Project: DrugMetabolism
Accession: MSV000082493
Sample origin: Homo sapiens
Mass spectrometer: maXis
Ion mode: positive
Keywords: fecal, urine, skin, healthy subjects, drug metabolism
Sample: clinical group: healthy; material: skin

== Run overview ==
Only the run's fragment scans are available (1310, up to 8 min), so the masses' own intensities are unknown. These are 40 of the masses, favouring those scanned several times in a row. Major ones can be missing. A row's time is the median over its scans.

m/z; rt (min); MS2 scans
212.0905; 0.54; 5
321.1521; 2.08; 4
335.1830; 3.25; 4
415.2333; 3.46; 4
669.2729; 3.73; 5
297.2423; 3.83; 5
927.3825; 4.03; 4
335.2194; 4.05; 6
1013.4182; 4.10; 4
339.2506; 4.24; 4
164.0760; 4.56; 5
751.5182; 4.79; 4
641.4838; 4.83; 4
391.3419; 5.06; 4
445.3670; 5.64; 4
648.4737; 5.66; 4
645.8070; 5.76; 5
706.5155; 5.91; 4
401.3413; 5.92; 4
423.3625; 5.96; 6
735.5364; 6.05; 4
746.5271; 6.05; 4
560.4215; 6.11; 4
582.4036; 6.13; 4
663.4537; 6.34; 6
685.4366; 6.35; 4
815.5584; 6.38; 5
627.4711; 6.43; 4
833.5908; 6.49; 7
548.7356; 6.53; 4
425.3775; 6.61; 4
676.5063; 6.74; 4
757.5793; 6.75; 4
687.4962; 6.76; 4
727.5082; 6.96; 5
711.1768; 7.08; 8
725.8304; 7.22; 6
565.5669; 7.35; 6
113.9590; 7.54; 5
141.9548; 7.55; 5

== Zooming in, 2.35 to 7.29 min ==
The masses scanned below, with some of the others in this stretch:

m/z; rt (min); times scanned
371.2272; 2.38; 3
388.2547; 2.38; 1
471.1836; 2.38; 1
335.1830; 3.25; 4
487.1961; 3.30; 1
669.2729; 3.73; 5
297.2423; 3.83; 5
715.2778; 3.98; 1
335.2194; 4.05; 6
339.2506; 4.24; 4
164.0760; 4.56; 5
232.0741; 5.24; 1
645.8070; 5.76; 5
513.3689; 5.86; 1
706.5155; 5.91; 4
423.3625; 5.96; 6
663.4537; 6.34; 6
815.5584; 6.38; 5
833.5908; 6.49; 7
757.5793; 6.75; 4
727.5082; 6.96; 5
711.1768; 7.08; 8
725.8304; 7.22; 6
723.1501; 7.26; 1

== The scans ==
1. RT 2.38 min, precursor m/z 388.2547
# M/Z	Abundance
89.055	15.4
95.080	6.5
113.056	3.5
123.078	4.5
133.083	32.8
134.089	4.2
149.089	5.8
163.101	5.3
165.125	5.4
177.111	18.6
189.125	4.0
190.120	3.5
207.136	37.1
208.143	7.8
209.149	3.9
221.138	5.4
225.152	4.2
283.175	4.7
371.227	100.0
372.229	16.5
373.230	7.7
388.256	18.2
Tentative composition C16H38NO9+. Another ion of the same compound would help confirm this.
Fragment ions: 177.111: C8H17O4+ | 207.136: C13H19O2+ | 283.175: C12H27O7+ | 371.227: C16H35O9+ | 388.256: C16H38NO9+ (precursor)

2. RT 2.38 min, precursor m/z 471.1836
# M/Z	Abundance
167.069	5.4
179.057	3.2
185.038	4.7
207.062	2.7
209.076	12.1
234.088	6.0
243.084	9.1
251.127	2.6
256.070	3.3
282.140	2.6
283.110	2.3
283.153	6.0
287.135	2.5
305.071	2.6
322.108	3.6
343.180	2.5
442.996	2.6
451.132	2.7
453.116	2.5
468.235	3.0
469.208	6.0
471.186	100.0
Tentative composition C20H32NaO11+. The call may need more than this one scan.
Structure candidates for C20H32O11 [M+Na]+, most likely first: COc1cc(OC(CO)COC2OC(CO)C(O)C(O)C2O)c(OC)cc1CCCO (12%) | COc1cc(CCCO)cc(OC)c1OC(CO)COC1OC(CO)C(O)C(O)C1O (in silico) (8%) | other (80%)
Fragment ions: 207.062: C9H12NaO4+ | 209.076: C9H14NaO4+ | 251.127: C14H19O4+ | 283.153: C15H23O5+ | 287.135: C10H23O9+ | 471.186: C20H32NaO11+ (precursor)

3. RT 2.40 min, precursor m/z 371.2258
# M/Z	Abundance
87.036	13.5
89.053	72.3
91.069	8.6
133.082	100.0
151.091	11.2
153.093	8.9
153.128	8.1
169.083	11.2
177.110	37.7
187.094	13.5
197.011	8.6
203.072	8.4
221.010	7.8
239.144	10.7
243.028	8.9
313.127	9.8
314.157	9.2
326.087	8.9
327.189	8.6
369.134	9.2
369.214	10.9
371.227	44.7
Composition C16H35O9+; not identified further. This scan alone may not settle the call. Much of the strong signal is not assigned to this ion.

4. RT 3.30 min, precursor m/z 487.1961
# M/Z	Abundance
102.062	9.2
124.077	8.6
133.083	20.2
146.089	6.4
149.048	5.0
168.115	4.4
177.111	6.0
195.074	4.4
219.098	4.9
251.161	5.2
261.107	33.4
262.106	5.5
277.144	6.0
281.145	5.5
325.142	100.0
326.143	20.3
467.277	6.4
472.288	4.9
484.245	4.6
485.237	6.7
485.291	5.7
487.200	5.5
Neutral losses: C6H10O5 to 325.142. Low-mass fragments fit 124.077 C7H10NO+. Formula: undetermined. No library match.

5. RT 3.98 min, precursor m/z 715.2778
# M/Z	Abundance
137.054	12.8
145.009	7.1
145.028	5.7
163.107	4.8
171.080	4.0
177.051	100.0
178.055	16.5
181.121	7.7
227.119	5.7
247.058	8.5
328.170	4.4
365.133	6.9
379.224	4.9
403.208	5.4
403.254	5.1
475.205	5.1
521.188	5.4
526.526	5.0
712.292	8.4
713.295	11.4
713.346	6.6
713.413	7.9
Tentative composition C40H43O12+. This scan alone may not settle the call. Much of the strong signal is not assigned to this ion.

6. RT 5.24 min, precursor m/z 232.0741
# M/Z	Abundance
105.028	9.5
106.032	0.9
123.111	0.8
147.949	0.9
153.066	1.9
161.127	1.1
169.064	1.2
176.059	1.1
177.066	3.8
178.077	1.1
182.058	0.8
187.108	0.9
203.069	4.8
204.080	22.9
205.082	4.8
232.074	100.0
Tentative composition C16H10NO+. Another ion of the same compound would help confirm this.

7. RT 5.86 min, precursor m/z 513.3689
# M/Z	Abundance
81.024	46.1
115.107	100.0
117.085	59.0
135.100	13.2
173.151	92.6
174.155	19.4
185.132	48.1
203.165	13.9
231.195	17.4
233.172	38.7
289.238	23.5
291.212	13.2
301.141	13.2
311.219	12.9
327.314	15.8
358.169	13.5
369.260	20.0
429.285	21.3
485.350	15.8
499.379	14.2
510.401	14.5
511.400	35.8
Low-mass fragments fit 135.100 C6H15O3+. Formula: undetermined. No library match.

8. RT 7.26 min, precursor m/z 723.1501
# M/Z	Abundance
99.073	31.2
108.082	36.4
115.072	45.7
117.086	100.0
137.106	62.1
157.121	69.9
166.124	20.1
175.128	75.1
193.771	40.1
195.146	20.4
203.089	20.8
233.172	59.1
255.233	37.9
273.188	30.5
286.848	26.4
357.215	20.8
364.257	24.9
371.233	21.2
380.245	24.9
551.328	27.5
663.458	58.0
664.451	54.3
Low-mass fragments fit 166.124 C10H16NO+, 108.082 C7H10N+. Formula: undetermined. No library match.

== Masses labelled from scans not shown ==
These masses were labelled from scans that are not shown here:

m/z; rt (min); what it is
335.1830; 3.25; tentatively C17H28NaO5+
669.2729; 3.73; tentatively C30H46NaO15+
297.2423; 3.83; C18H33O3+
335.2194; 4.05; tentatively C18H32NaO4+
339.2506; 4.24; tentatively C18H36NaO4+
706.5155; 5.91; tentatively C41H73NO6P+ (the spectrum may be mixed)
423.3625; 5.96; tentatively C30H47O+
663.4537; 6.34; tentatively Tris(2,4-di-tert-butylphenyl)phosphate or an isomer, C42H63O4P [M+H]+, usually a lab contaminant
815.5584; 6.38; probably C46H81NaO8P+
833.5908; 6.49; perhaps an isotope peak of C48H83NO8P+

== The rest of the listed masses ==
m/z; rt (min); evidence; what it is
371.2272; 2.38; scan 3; probably C16H35O9+ (the spectrum may be mixed), in a PEG-type series, so probably a contaminant
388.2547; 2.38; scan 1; tentatively C16H38NO9+
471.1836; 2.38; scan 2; tentatively C20H32NaO11+
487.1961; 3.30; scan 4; unlabelled
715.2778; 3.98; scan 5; tentatively C40H43O12+ (the spectrum may be mixed)
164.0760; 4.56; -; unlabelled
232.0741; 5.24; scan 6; tentatively C16H10NO+
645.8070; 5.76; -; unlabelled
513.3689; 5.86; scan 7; unlabelled
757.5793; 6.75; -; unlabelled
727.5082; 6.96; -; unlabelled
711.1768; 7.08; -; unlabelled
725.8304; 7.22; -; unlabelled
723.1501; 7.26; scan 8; unlabelled